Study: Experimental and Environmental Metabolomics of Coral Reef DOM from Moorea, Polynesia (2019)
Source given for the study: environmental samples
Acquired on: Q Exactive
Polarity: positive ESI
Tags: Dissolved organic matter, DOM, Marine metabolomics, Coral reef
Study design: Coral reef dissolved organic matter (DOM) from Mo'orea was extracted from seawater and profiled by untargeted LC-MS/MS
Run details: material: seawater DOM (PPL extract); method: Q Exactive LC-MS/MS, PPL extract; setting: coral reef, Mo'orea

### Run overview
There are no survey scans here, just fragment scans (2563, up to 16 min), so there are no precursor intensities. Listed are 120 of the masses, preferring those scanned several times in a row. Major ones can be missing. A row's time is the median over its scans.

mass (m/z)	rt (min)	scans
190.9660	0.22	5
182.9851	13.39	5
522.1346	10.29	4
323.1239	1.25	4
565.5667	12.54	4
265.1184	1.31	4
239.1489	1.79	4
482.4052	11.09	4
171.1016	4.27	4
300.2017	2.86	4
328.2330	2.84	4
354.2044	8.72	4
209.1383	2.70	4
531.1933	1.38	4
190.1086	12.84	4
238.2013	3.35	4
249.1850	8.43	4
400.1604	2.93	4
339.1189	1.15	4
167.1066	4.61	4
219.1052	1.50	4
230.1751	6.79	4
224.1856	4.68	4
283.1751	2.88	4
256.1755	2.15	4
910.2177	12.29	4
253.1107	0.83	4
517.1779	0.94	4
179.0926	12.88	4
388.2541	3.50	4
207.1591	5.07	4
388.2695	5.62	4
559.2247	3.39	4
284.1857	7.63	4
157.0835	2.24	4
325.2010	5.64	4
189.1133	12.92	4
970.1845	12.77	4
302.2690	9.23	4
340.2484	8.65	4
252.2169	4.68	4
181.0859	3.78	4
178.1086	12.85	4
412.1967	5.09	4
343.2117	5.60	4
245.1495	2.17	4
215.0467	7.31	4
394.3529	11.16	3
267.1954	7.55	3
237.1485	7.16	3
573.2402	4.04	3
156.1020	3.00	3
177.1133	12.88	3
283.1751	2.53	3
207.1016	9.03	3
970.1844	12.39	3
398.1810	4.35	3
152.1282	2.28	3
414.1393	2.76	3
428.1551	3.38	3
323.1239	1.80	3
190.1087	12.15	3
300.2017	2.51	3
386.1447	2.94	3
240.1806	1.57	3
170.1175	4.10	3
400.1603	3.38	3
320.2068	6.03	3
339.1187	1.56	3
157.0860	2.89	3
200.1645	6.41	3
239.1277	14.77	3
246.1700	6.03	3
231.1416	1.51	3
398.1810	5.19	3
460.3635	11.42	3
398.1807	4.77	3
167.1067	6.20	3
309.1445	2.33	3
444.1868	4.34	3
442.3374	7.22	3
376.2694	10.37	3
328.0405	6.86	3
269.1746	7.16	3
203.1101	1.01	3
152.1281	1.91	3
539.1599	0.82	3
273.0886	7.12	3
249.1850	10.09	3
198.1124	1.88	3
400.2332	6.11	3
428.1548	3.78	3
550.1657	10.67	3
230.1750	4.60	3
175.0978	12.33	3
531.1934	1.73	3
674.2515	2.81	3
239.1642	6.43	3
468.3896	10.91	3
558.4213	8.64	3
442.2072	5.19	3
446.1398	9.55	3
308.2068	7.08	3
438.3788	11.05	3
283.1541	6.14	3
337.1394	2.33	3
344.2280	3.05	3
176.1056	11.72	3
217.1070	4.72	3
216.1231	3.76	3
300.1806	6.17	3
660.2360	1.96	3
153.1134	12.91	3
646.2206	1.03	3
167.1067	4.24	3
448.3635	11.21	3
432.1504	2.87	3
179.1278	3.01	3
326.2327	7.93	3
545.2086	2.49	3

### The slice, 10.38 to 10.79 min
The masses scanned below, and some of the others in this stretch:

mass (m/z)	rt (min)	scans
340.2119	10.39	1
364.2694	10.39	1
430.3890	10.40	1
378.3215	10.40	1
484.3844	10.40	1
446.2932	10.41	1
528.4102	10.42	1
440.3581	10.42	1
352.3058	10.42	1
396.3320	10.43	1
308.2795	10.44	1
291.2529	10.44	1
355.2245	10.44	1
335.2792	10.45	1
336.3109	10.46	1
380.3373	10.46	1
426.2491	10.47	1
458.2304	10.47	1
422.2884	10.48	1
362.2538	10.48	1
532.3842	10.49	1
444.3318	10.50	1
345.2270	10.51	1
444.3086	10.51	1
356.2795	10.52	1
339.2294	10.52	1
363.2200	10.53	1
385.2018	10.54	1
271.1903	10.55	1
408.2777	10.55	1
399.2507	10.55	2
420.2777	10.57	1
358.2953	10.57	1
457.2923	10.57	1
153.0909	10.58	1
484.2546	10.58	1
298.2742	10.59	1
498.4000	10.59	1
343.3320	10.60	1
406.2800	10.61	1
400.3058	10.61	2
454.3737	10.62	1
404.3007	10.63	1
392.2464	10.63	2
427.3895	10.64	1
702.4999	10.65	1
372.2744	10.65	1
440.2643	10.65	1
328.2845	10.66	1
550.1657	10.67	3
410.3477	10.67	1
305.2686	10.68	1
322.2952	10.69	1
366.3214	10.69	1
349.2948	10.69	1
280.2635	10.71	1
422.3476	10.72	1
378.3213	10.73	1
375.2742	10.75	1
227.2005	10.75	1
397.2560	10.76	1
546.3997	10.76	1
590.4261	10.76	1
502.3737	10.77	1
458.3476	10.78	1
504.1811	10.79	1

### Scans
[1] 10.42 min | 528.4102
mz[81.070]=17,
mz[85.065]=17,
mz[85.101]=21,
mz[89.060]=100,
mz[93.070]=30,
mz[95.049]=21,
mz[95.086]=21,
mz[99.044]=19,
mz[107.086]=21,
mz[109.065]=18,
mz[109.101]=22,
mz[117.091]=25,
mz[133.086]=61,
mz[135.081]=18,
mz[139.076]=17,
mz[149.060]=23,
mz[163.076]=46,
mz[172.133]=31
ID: Tentative composition C26H58NO9+. A better scan would help confirm this.
Annotated peaks: 81.070 = C6H9+; 85.065 = C5H9O+; 85.101 = C6H13+; 89.060 = C4H9O2+; 93.070 = C7H9+; 95.049 = C6H7O+; 95.086 = C7H11+; 99.044 = C5H7O2+; 107.086 = C8H11+; 109.065 = C7H9O+; 109.101 = C8H13+; 117.091 = C6H13O2+; 133.086 = C6H13O3+; 135.081 = C9H11O+; 139.076 = C8H11O2+; 149.060 = C9H9O2+; 163.076 = C10H11O2+; 172.133 = C9H18NO2+

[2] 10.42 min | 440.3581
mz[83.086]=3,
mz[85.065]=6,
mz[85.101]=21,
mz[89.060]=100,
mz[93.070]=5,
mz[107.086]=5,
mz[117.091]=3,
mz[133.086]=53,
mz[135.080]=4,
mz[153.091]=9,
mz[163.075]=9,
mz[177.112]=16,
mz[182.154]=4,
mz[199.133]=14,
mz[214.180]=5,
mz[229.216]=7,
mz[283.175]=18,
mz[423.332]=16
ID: Likely formula C22H46O7 ([M+NH4]+, ion C22H50NO7+).
Annotated peaks: 85.065 = C5H9O+; 85.101 = C6H13+; 89.060 = C4H9O2+; 93.070 = C7H9+; 107.086 = C8H11+; 133.086 = C6H13O3+; 153.091 = C9H13O2+; 163.075 = C10H11O2+; 177.112 = C8H17O4+; 199.133 = C11H19O3+; 214.180 = C12H24NO2+; 229.216 = C14H29O2+; 283.175 = C12H27O7+; 423.332 = C22H47O7+
Candidates for C22H46O7 [M+NH4]+, with the chance of each: CCCCCCCCCCOCCOCCOCCOCCOCCOCCO (0.45); CC(C)CCCCCCCOCCOCCOCCOCCOCCOCCO (0.06); none of these (0.49)

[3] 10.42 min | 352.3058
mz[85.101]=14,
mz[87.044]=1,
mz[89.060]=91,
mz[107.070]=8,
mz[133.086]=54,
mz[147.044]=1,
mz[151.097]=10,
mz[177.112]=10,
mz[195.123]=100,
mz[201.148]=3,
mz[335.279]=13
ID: Likely formula C18H38O5 ([M+NH4]+, ion C18H42NO5+).
Annotated peaks: 85.101 = C6H13+; 107.070 = C4H11O3+; 151.097 = C6H15O4+; 195.123 = C8H19O5+; 335.279 = C18H39O5+
Candidates for C18H38O5 [M+NH4]+, with the chance of each: 2-[2-[2-(2-decoxyethoxy)ethoxy]ethoxy]ethanol, CCCCCCCCCCOCCOCCOCCOCCO (0.37); 2-[2-[2-[2-(8-methylnonoxy)ethoxy]ethoxy]ethoxy]ethanol, CC(C)CCCCCCCOCCOCCOCCOCCO (0.05); none of these (0.58)

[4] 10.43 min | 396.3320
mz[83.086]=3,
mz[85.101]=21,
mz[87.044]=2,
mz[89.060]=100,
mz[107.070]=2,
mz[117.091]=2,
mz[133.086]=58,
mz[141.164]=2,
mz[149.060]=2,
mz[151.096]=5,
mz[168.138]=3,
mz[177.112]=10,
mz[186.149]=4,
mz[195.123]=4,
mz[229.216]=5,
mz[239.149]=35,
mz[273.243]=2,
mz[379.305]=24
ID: [M+NH4]+ of C20H42O6; a weak lead is 2-[2-[2-[2-(2-decoxyethoxy)ethoxy]ethoxy]ethoxy]ethanol, CCCCCCCCCCOCCOCCOCCOCCOCCO or something close to it.
Annotated peaks: 85.101 = C6H13+; 89.060 = C4H9O2+; 133.086 = C6H13O3+; 151.096 = C6H15O4+; 177.112 = C8H17O4+; 239.149 = C10H23O6+; 379.305 = C20H43O6+

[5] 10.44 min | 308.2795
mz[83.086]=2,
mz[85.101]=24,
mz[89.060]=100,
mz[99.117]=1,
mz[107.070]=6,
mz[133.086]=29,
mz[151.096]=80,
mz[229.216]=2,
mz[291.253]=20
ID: [M+NH4]+ of C16H34O4; a weak lead is 2-[2-(2-decoxyethoxy)ethoxy]ethanol, CCCCCCCCCCOCCOCCOCCO or something close to it. Class: Organooxygen compounds.
Annotated peaks: 85.101 = C6H13+; 107.070 = C4H11O3+; 151.096 = C6H15O4+; 291.253 = C16H35O4+

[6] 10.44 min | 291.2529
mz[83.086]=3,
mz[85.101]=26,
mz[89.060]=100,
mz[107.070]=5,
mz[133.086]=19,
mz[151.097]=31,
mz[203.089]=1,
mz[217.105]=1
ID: Elutes with scan 5, and together they fit one molecule, C16H34O4, as [M+NH4]+ there and [M+H]+ here. So this ion is probably C16H35O4+.
Annotated peaks: 85.101 = C6H13+; 107.070 = C4H11O3+; 151.097 = C6H15O4+

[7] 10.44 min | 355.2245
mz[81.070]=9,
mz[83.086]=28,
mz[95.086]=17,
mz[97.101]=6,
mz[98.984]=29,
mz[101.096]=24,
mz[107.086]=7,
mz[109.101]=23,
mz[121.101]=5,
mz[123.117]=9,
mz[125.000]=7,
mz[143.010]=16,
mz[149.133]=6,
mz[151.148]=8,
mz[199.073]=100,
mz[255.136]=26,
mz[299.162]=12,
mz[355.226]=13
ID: Likely formula C16H35O6P ([M+H]+, ion C16H36O6P+). Class: Organic phosphoric acids and derivatives.
Annotated peaks: 81.070 = C6H9+; 83.086 = C6H11+; 95.086 = C7H11+; 97.101 = C7H13+; 98.984 = H4O4P+; 101.096 = C6H13O+; 107.086 = C8H11+; 109.101 = C8H13+; 121.101 = C9H13+; 123.117 = C9H15+; 125.000 = C2H6O4P+; 143.010 = C2H8O5P+; 149.133 = C11H17+; 151.148 = C11H19+; 199.073 = C6H16O5P+; 255.136 = C10H24O5P+; 299.162 = C12H28O6P+; 355.226 = C16H36O6P+ (precursor)
Candidates for C16H35O6P [M+H]+, with the chance of each: CCCCOCCOP(=O)(OCCCC)OCCOCCCC (in silico) (0.22); none of these (0.78)

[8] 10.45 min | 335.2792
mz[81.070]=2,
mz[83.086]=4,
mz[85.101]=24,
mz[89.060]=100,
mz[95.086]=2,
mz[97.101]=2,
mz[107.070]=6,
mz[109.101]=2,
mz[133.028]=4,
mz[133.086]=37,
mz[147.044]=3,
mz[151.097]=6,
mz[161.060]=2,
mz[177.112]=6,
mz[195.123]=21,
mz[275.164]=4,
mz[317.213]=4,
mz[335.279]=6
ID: Appears at about the same time as scan 3, and the two masses fit one molecule, C18H38O5, as [M+NH4]+ there and [M+H]+ here. The ion is then C18H39O5+.
Annotated peaks: 83.086 = C6H11+; 85.101 = C6H13+; 107.070 = C4H11O3+; 151.097 = C6H15O4+; 195.123 = C8H19O5+; 335.279 = C18H39O5+ (precursor)

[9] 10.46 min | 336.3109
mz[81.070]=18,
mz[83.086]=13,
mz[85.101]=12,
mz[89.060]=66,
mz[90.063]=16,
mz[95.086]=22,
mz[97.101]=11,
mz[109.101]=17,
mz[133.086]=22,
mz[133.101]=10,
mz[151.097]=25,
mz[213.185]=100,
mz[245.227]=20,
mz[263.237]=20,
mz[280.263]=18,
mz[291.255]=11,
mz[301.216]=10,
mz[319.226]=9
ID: Likely formula C18H38O4 ([M+NH4]+, ion C18H42NO4+).
Annotated peaks: 81.070 = C6H9+; 83.086 = C6H11+; 85.101 = C6H13+; 95.086 = C7H11+; 97.101 = C7H13+; 109.101 = C8H13+; 133.101 = C10H13+; 151.097 = C6H15O4+

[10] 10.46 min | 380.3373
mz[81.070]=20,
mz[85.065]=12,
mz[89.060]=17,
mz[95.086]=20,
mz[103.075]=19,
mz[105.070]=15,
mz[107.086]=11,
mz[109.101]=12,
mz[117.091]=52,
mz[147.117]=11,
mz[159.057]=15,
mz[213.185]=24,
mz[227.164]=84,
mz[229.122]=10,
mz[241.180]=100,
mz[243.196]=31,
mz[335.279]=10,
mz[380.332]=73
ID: Neutral losses: C2H7N to 335.279. Small ions: 147.117 C11H15+, 117.091 C6H13O2+, 109.101 C8H13+, 107.086 C8H11+, 105.070 C8H9+, 103.075 C5H11O2+, 95.086 C7H11+, 89.060 C4H9O2+, 85.065 C5H9O+, 81.070 C6H9+. Commonly read as 89.060 (polyethylene glycol unit), though other structures fit.

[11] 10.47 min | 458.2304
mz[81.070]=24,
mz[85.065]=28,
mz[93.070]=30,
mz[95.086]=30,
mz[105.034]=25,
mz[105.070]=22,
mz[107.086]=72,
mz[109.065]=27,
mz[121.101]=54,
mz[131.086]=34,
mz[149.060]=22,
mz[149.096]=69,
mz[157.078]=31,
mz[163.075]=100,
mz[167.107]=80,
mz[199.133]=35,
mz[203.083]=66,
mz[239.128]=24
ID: Ranked ion formulas (unconfirmed): C22H37NO7P+, score 0.42. Small ions: 167.107 C10H15O2+, 149.096 C10H13O+, 131.086 C10H11+, 121.101 C9H13+, 109.065 C7H9O+, 107.086 C8H11+, 105.070 C8H9+, 95.086 C7H11+, 93.070 C7H9+, 85.065 C5H9O+, 81.070 C6H9+.

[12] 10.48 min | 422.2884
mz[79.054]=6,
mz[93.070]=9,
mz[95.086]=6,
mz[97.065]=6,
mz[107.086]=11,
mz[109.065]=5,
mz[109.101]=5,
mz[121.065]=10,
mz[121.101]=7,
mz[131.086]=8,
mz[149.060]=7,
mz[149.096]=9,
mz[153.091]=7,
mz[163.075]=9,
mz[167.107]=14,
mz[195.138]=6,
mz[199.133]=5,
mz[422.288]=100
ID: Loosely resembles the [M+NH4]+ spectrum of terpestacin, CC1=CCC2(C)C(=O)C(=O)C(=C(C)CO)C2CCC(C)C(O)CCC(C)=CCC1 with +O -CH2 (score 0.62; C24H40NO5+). Small ions: 167.107 C10H15O2+, 153.091 C9H13O2+, 149.096 C10H13O+, 131.086 C10H11+, 121.101 C9H13+, 121.065 C8H9O+, 109.101 C8H13+, 109.065 C7H9O+, 107.086 C8H11+, 97.065 C6H9O+, 95.086 C7H11+, 93.070 C7H9+, 79.054 C6H7+.

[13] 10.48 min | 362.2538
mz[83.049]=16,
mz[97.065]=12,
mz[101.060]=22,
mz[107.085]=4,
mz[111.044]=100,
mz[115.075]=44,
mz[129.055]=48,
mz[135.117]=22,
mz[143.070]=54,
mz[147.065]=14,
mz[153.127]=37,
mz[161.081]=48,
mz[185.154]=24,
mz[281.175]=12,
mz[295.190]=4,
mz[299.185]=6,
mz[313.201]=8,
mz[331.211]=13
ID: Ion formula C18H36NO6+; adduct and structure open.
Annotated peaks: 83.049 = C5H7O+; 97.065 = C6H9O+; 101.060 = C5H9O2+; 111.044 = C6H7O2+; 115.075 = C6H11O2+; 129.055 = C6H9O3+; 135.117 = C10H15+; 143.070 = C7H11O3+; 147.065 = C6H11O4+; 153.127 = C10H17O+; 161.081 = C7H13O4+; 185.154 = C11H21O2+; 281.175 = C16H25O4+; 295.190 = C17H27O4+; 299.185 = C16H27O5+; 313.201 = C17H29O5+; 331.211 = C17H31O6+

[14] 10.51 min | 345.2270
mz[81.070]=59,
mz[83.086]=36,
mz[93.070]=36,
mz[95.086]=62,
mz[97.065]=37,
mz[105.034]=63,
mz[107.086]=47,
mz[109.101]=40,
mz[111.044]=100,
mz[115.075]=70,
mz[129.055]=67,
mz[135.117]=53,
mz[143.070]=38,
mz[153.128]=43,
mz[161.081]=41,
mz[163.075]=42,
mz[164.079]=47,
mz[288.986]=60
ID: Likely formula C18H32O6 ([M+H]+, ion C18H33O6+). Class: Fatty Acyls.
Annotated peaks: 81.070 = C6H9+; 83.086 = C6H11+; 93.070 = C7H9+; 95.086 = C7H11+; 97.065 = C6H9O+; 105.034 = C7H5O+; 107.086 = C8H11+; 109.101 = C8H13+; 111.044 = C6H7O2+; 115.075 = C6H11O2+; 129.055 = C6H9O3+; 135.117 = C10H15+; 143.070 = C7H11O3+; 153.128 = C10H17O+; 161.081 = C7H13O4+; 163.075 = C10H11O2+

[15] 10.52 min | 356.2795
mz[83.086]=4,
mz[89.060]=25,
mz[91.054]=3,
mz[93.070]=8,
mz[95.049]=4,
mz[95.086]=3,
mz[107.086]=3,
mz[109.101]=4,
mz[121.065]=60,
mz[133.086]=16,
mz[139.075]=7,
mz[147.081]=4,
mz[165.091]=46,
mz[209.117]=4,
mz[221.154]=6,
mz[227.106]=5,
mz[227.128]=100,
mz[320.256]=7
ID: Likely formula C20H34O4 ([M+NH4]+, ion C20H38NO4+).
Annotated peaks: 93.070 = C7H9+; 121.065 = C8H9O+; 139.075 = C8H11O2+; 147.081 = C10H11O+; 165.091 = C10H13O2+; 227.128 = C12H19O4+
Candidates for C20H34O4 [M+NH4]+, with the chance of each: CC(C)(C)CC(C)(C)c1ccc(OCCOCCOCCO)cc1 (0.49); none of these (0.51)

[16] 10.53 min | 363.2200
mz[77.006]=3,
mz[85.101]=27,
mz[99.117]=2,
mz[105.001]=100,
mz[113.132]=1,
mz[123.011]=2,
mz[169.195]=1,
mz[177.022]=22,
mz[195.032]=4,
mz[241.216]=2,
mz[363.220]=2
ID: Likely formula C18H34O5S ([M+H]+, ion C18H35O5S+).
Annotated peaks: 85.101 = C6H13+; 105.001 = C3H5O2S+; 177.022 = C6H9O4S+; 363.220 = C18H35O5S+ (precursor)
Candidates for C18H34O5S [M+H]+, with the chance of each: CCCCCCCCCCCCOC(=O)CCS(=O)CCC(=O)O (in silico) (0.12); none of these (0.88)

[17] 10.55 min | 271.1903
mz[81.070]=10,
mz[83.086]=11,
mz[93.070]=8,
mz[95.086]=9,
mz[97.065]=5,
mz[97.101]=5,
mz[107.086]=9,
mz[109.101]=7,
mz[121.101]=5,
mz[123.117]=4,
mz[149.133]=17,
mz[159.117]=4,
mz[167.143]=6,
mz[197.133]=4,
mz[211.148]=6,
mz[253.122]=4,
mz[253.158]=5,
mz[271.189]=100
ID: Ion formula C15H27O4+; adduct and structure open.
Annotated peaks: 81.070 = C6H9+; 83.086 = C6H11+; 93.070 = C7H9+; 95.086 = C7H11+; 97.065 = C6H9O+; 97.101 = C7H13+; 107.086 = C8H11+; 109.101 = C8H13+; 121.101 = C9H13+; 123.117 = C9H15+; 149.133 = C11H17+; 159.117 = C12H15+; 167.143 = C11H19O+; 271.189 = C15H27O4+ (precursor)

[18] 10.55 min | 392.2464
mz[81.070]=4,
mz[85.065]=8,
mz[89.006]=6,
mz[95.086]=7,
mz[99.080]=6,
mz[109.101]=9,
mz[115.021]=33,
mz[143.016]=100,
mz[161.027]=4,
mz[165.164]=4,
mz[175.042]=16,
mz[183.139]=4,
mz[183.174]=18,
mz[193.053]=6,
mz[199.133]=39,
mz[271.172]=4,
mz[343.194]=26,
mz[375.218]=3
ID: Ion formula C19H38NO5S+; adduct and structure open.
Annotated peaks: 85.065 = C5H9O+; 89.006 = C3H5OS+; 95.086 = C7H11+; 99.080 = C6H11O+; 109.101 = C8H13+; 115.021 = C5H7OS+; 143.016 = C6H7O2S+; 165.164 = C12H21+; 175.042 = C7H11O3S+; 183.174 = C12H23O+; 193.053 = C7H13O4S+; 199.133 = C11H19O3+; 343.194 = C18H31O4S+

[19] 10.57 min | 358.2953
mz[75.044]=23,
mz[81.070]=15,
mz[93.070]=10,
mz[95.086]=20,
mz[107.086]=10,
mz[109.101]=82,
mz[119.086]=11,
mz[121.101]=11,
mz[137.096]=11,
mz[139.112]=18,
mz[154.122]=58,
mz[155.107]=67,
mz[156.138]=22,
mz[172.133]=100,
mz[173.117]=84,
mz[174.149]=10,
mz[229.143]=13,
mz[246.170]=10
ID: Ion formula C20H40NO4+; adduct and structure open.
Annotated peaks: 75.044 = C3H7O2+; 81.070 = C6H9+; 93.070 = C7H9+; 95.086 = C7H11+; 107.086 = C8H11+; 109.101 = C8H13+; 119.086 = C9H11+; 121.101 = C9H13+; 137.096 = C9H13O+; 139.112 = C9H15O+; 154.122 = C9H16NO+; 155.107 = C9H15O2+; 156.138 = C9H18NO+; 172.133 = C9H18NO2+; 173.117 = C9H17O3+; 174.149 = C9H20NO2+; 229.143 = C12H21O4+; 246.170 = C12H24NO4+

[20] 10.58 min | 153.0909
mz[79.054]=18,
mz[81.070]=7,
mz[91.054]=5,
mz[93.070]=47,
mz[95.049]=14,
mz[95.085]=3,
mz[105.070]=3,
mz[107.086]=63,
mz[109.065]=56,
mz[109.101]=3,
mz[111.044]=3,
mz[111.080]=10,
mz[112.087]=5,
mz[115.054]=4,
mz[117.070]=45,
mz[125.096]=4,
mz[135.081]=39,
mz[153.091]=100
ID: Ion formula C9H13O2+; adduct and structure open.
Annotated peaks: 79.054 = C6H7+; 81.070 = C6H9+; 91.054 = C7H7+; 93.070 = C7H9+; 95.049 = C6H7O+; 95.085 = C7H11+; 105.070 = C8H9+; 107.086 = C8H11+; 109.065 = C7H9O+; 109.101 = C8H13+; 111.044 = C6H7O2+; 111.080 = C7H11O+; 117.070 = C9H9+; 125.096 = C8H13O+; 135.081 = C9H11O+; 153.091 = C9H13O2+ (precursor)

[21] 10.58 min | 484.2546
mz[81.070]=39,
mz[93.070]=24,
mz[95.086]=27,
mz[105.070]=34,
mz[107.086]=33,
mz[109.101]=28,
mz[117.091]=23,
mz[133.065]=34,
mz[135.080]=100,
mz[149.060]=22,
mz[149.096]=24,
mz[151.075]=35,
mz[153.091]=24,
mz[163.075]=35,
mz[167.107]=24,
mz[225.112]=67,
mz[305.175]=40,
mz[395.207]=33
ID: Tentative composition C24H38NO9+.
Annotated peaks: 81.070 = C6H9+; 93.070 = C7H9+; 95.086 = C7H11+; 105.070 = C8H9+; 107.086 = C8H11+; 109.101 = C8H13+; 117.091 = C6H13O2+; 133.065 = C9H9O+; 135.080 = C9H11O+; 149.060 = C9H9O2+; 149.096 = C10H13O+; 151.075 = C9H11O2+; 153.091 = C9H13O2+; 163.075 = C10H11O2+; 167.107 = C10H15O2+; 225.112 = C12H17O4+; 305.175 = C18H25O4+; 395.207 = C21H31O7+

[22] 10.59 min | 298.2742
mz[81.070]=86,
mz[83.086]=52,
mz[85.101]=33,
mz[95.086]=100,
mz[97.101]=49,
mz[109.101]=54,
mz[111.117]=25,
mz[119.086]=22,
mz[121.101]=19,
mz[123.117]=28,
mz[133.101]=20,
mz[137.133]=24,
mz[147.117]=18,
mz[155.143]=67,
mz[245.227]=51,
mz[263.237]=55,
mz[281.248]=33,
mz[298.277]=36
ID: Ion formula C18H36NO2+; adduct and structure open. Class: Fatty Acyls.
Annotated peaks: 81.070 = C6H9+; 83.086 = C6H11+; 85.101 = C6H13+; 95.086 = C7H11+; 97.101 = C7H13+; 109.101 = C8H13+; 111.117 = C8H15+; 119.086 = C9H11+; 121.101 = C9H13+; 123.117 = C9H15+; 133.101 = C10H13+; 137.133 = C10H17+; 147.117 = C11H15+; 155.143 = C10H19O+; 245.227 = C18H29+; 263.237 = C18H31O+; 281.248 = C18H33O2+; 298.277 = C18H36NO2+ (precursor)

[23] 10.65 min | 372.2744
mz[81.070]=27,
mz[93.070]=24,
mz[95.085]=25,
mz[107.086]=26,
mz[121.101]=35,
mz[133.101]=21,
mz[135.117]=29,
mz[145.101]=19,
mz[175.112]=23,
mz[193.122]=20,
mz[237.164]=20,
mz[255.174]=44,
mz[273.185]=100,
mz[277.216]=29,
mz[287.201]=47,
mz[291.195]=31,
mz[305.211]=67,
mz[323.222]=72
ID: Likely formula C20H34O5 ([M+NH4]+, ion C20H38NO5+).
Annotated peaks: 81.070 = C6H9+; 93.070 = C7H9+; 95.085 = C7H11+; 107.086 = C8H11+; 121.101 = C9H13+; 133.101 = C10H13+; 135.117 = C10H15+; 145.101 = C11H13+; 175.112 = C12H15O+; 193.122 = C12H17O2+; 255.174 = C18H23O+; 273.185 = C18H25O2+; 277.216 = C18H29O2+; 287.201 = C19H27O2+; 291.195 = C18H27O3+; 305.211 = C19H29O3+; 323.222 = C19H31O4+

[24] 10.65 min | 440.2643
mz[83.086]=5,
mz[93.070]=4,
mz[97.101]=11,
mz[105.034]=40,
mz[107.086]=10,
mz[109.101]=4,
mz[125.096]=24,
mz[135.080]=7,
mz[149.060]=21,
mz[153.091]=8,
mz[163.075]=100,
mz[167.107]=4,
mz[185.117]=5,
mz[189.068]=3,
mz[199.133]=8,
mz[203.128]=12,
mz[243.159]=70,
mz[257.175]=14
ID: Likely formula C23H34O7 ([M+NH4]+, ion C23H38NO7+).
Annotated peaks: 83.086 = C6H11+; 93.070 = C7H9+; 97.101 = C7H13+; 105.034 = C7H5O+; 107.086 = C8H11+; 125.096 = C8H13O+; 135.080 = C9H11O+; 149.060 = C9H9O2+; 153.091 = C9H13O2+; 163.075 = C10H11O2+; 185.117 = C10H17O3+; 199.133 = C11H19O3+; 203.128 = C10H19O4+; 243.159 = C13H23O4+; 257.175 = C14H25O4+

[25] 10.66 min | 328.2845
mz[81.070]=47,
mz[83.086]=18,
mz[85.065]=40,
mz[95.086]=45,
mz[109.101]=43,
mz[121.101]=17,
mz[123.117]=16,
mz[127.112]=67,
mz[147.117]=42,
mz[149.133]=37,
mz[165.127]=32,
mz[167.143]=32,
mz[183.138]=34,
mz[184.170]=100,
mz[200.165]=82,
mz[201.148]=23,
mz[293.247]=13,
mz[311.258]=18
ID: Ion formula C19H38NO3+; adduct and structure open.
Annotated peaks: 81.070 = C6H9+; 83.086 = C6H11+; 85.065 = C5H9O+; 95.086 = C7H11+; 109.101 = C8H13+; 121.101 = C9H13+; 123.117 = C9H15+; 127.112 = C8H15O+; 147.117 = C11H15+; 149.133 = C11H17+; 165.127 = C11H17O+; 167.143 = C11H19O+; 183.138 = C11H19O2+; 184.170 = C11H22NO+; 200.165 = C11H22NO2+; 201.148 = C11H21O3+; 293.247 = C19H33O2+; 311.258 = C19H35O3+

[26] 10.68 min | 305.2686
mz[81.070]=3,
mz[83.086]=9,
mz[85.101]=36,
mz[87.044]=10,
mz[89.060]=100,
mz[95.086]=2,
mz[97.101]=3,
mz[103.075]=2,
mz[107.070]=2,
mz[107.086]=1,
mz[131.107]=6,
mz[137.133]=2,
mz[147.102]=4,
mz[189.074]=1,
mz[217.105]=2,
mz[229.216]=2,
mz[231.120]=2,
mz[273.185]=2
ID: Likely formula C17H36O4 ([M+H]+, ion C17H37O4+).
Annotated peaks: 83.086 = C6H11+; 85.101 = C6H13+; 87.044 = C4H7O2+; 131.107 = C7H15O2+
Candidates for C17H36O4 [M+H]+, with the chance of each: CCCCCCCCCCOCCOCCOCC(C)O (in silico) (0.17); CCCCCCCCCCOCCOCCOCCCO (in silico) (0.03); none of these (0.80)

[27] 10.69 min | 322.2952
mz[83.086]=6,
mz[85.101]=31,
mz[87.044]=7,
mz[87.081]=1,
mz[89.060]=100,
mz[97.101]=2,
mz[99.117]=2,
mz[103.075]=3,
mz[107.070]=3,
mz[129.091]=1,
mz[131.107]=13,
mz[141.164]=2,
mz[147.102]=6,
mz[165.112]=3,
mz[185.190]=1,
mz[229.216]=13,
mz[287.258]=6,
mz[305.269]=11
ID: Comes out with scan 26, and together they fit one molecule, C17H36O4, as [M+H]+ there and [M+NH4]+ here. So this ion is probably C17H40NO4+.
Annotated peaks: 83.086 = C6H11+; 85.101 = C6H13+; 87.044 = C4H7O2+; 131.107 = C7H15O2+; 147.102 = C7H15O3+; 229.216 = C14H29O2+; 287.258 = C17H35O3+; 305.269 = C17H37O4+
Candidates for C17H36O4 [M+NH4]+, with the chance of each: CCCCCCCCCCOCCOCCOCC(C)O (in silico) (0.16); none of these (0.84)

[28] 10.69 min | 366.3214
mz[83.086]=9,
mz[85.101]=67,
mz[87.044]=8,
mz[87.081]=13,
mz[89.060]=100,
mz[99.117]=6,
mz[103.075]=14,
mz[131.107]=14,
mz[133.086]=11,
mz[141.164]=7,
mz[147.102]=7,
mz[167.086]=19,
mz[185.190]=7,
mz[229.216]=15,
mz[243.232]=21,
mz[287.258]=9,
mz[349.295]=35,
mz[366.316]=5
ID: Likely formula C19H40O5 ([M+NH4]+, ion C19H44NO5+).
Annotated peaks: 83.086 = C6H11+; 85.101 = C6H13+; 87.044 = C4H7O2+; 87.081 = C5H11O+; 99.117 = C7H15+; 103.075 = C5H11O2+; 131.107 = C7H15O2+; 141.164 = C10H21+; 147.102 = C7H15O3+; 185.190 = C12H25O+; 287.258 = C17H35O3+; 349.295 = C19H41O5+

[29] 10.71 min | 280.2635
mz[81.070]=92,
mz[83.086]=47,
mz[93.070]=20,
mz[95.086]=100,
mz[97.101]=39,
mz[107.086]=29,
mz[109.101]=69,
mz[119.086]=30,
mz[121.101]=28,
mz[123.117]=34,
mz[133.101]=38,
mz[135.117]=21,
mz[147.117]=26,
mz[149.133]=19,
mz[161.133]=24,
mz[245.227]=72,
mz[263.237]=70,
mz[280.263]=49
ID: Ion formula C18H34NO+; adduct and structure open.
Annotated peaks: 81.070 = C6H9+; 83.086 = C6H11+; 93.070 = C7H9+; 95.086 = C7H11+; 97.101 = C7H13+; 107.086 = C8H11+; 109.101 = C8H13+; 119.086 = C9H11+; 121.101 = C9H13+; 123.117 = C9H15+; 133.101 = C10H13+; 135.117 = C10H15+; 147.117 = C11H15+; 149.133 = C11H17+; 245.227 = C18H29+; 263.237 = C18H31O+; 280.263 = C18H34NO+ (precursor)

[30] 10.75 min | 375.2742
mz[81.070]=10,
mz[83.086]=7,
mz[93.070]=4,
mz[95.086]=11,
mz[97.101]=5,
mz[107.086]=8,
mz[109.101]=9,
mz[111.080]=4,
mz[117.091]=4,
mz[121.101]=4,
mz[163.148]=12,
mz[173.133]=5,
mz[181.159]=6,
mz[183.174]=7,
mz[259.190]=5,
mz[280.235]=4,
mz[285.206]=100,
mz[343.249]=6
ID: Tentative composition C20H39O6+.
Annotated peaks: 81.070 = C6H9+; 83.086 = C6H11+; 93.070 = C7H9+; 95.086 = C7H11+; 97.101 = C7H13+; 107.086 = C8H11+; 109.101 = C8H13+; 117.091 = C6H13O2+; 121.101 = C9H13+; 163.148 = C12H19+; 173.133 = C13H17+; 181.159 = C12H21O+; 183.174 = C12H23O+; 259.190 = C14H27O4+; 285.206 = C16H29O4+; 343.249 = C19H35O5+

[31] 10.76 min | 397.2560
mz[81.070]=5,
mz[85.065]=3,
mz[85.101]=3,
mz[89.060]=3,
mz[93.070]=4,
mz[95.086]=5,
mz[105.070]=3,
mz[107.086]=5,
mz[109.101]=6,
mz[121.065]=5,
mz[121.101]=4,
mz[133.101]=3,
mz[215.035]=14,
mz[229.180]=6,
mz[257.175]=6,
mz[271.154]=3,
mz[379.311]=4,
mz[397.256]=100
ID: Tentative composition C20H38NaO6+. This ion alone may not settle the call.
Annotated peaks: 81.070 = C6H9+; 85.065 = C5H9O+; 85.101 = C6H13+; 89.060 = C4H9O2+; 93.070 = C7H9+; 95.086 = C7H11+; 105.070 = C8H9+; 107.086 = C8H11+; 109.101 = C8H13+; 121.065 = C8H9O+; 121.101 = C9H13+; 133.101 = C10H13+; 229.180 = C13H25O3+; 257.175 = C14H25O4+; 271.154 = C14H23O5+; 397.256 = C20H38NaO6+ (precursor)

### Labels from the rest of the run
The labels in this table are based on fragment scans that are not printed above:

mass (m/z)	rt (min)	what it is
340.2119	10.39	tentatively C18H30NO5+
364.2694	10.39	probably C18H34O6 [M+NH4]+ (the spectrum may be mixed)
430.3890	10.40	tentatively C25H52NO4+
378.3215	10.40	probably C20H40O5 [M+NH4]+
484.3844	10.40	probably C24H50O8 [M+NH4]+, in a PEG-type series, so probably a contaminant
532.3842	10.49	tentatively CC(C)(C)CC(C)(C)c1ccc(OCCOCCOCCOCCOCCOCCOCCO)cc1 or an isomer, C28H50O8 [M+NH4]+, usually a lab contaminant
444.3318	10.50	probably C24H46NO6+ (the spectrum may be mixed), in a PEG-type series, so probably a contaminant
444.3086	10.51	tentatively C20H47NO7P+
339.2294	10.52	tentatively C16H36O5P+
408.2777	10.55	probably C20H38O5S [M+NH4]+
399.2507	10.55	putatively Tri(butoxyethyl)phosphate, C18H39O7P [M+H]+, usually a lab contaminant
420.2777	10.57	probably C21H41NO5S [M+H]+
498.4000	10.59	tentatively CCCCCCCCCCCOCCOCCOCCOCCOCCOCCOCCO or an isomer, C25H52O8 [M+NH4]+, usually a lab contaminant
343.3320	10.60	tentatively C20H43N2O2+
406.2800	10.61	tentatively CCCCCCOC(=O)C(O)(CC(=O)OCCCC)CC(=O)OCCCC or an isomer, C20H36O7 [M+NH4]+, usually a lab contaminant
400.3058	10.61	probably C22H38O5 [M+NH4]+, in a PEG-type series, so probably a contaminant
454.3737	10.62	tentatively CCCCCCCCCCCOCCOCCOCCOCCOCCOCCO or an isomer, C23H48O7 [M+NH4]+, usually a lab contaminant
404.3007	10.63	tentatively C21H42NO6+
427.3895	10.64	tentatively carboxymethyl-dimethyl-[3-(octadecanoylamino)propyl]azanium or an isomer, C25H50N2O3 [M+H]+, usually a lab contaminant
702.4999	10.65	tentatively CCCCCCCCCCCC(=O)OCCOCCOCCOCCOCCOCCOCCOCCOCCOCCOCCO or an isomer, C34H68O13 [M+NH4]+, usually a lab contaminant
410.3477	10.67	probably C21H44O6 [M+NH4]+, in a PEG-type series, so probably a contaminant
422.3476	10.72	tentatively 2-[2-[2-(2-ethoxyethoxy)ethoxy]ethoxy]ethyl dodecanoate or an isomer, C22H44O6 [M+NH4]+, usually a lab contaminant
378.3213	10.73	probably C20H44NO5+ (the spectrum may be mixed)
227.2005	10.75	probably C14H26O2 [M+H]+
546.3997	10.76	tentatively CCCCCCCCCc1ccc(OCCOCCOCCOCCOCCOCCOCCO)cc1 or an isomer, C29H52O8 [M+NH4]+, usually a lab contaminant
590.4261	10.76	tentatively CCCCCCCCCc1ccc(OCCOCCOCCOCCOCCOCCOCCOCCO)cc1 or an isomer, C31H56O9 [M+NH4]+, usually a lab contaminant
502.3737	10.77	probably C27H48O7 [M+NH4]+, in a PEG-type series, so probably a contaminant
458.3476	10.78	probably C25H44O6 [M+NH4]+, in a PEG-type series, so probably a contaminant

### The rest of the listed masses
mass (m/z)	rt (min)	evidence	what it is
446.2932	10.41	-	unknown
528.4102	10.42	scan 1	tentatively C26H58NO9+, in a PEG-type series, so probably a contaminant
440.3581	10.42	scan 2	probably C22H46O7 [M+NH4]+, in a PEG-type series, so probably a contaminant
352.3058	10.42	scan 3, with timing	probably [M+NH4]+ of the molecule that gives 335.2792 (C18H38O5)
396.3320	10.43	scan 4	tentatively 2-[2-[2-[2-(2-decoxyethoxy)ethoxy]ethoxy]ethoxy]ethanol or an isomer, C20H42O6 [M+NH4]+, usually a lab contaminant
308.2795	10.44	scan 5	tentatively 2-[2-(2-decoxyethoxy)ethoxy]ethanol or an isomer, C16H34O4 [M+NH4]+, usually a lab contaminant
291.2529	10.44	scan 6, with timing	probably [M+H]+ of the molecule that gives 308.2795 (tentatively 2-[2-(2-decoxyethoxy)ethoxy]ethanol or an isomer), usually a lab contaminant
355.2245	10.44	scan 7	probably C16H35O6P [M+H]+
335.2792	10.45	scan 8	probably C18H38O5 [M+H]+
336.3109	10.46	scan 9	probably C18H38O4 [M+NH4]+, in a PEG-type series, so probably a contaminant
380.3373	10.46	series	probably a PEG-type polymer or detergent, one of a series 44.026 Da apart in neutral mass
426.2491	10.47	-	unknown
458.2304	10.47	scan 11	unknown
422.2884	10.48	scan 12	unknown
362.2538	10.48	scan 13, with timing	probably [M+NH4]+ of the molecule that gives 345.2270 (C18H32O6)
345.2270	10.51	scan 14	probably C18H32O6 [M+H]+
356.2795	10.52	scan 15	probably C20H34O4 [M+NH4]+, in a PEG-type series, so probably a contaminant
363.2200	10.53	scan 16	probably C18H34O5S [M+H]+
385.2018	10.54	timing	probably [M+Na]+ of the molecule that gives 363.2200 (C18H34O5S)
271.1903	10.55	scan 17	C15H27O4+
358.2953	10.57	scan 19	C20H40NO4+
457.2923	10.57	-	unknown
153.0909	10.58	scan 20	C9H13O2+
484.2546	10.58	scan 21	tentatively C24H38NO9+
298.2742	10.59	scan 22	C18H36NO2+
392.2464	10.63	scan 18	C19H38NO5S+
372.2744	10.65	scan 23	probably C20H34O5 [M+NH4]+
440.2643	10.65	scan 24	probably C23H34O7 [M+NH4]+
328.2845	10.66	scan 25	C19H38NO3+
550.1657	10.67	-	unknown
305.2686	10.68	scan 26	probably C17H36O4 [M+H]+
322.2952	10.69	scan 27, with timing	probably [M+NH4]+ of the molecule that gives 305.2686 (C17H36O4)
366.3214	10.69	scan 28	probably C19H40O5 [M+NH4]+, in a PEG-type series, so probably a contaminant
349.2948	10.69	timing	probably [M+H]+ of the molecule that gives 366.3214 (C19H40O5), in a PEG-type series, so probably a contaminant
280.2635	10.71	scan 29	C18H34NO+
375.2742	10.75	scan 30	tentatively C20H39O6+
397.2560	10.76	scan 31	tentatively C20H38NaO6+
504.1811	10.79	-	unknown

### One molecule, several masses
- At 10.44 min, 2 masses probably come from one molecule, tentatively 2-[2-(2-decoxyethoxy)ethoxy]ethanol or an isomer (C16H34O4), usually a lab contaminant: 308.2795 [M+NH4]+ and 291.2529 [M+H]+.
- At 10.45 min, 2 masses probably come from one molecule, C18H38O5: 335.2792 [M+H]+ and 352.3058 [M+NH4]+.
- At 10.51 min, 2 masses probably come from one molecule, C18H32O6: 345.2270 [M+H]+ and 362.2538 [M+NH4]+.
- At 10.53 min, 2 masses probably come from one molecule, C18H34O5S: 363.2200 [M+H]+ and 385.2018 [M+Na]+.
- At 10.68 min, 2 masses probably come from one molecule, C17H36O4: 305.2686 [M+H]+ and 322.2952 [M+NH4]+.
- At 10.69 min, 2 masses probably come from one molecule, C19H40O5, in a PEG-type series, so probably a contaminant: 366.3214 [M+NH4]+ and 349.2948 [M+H]+.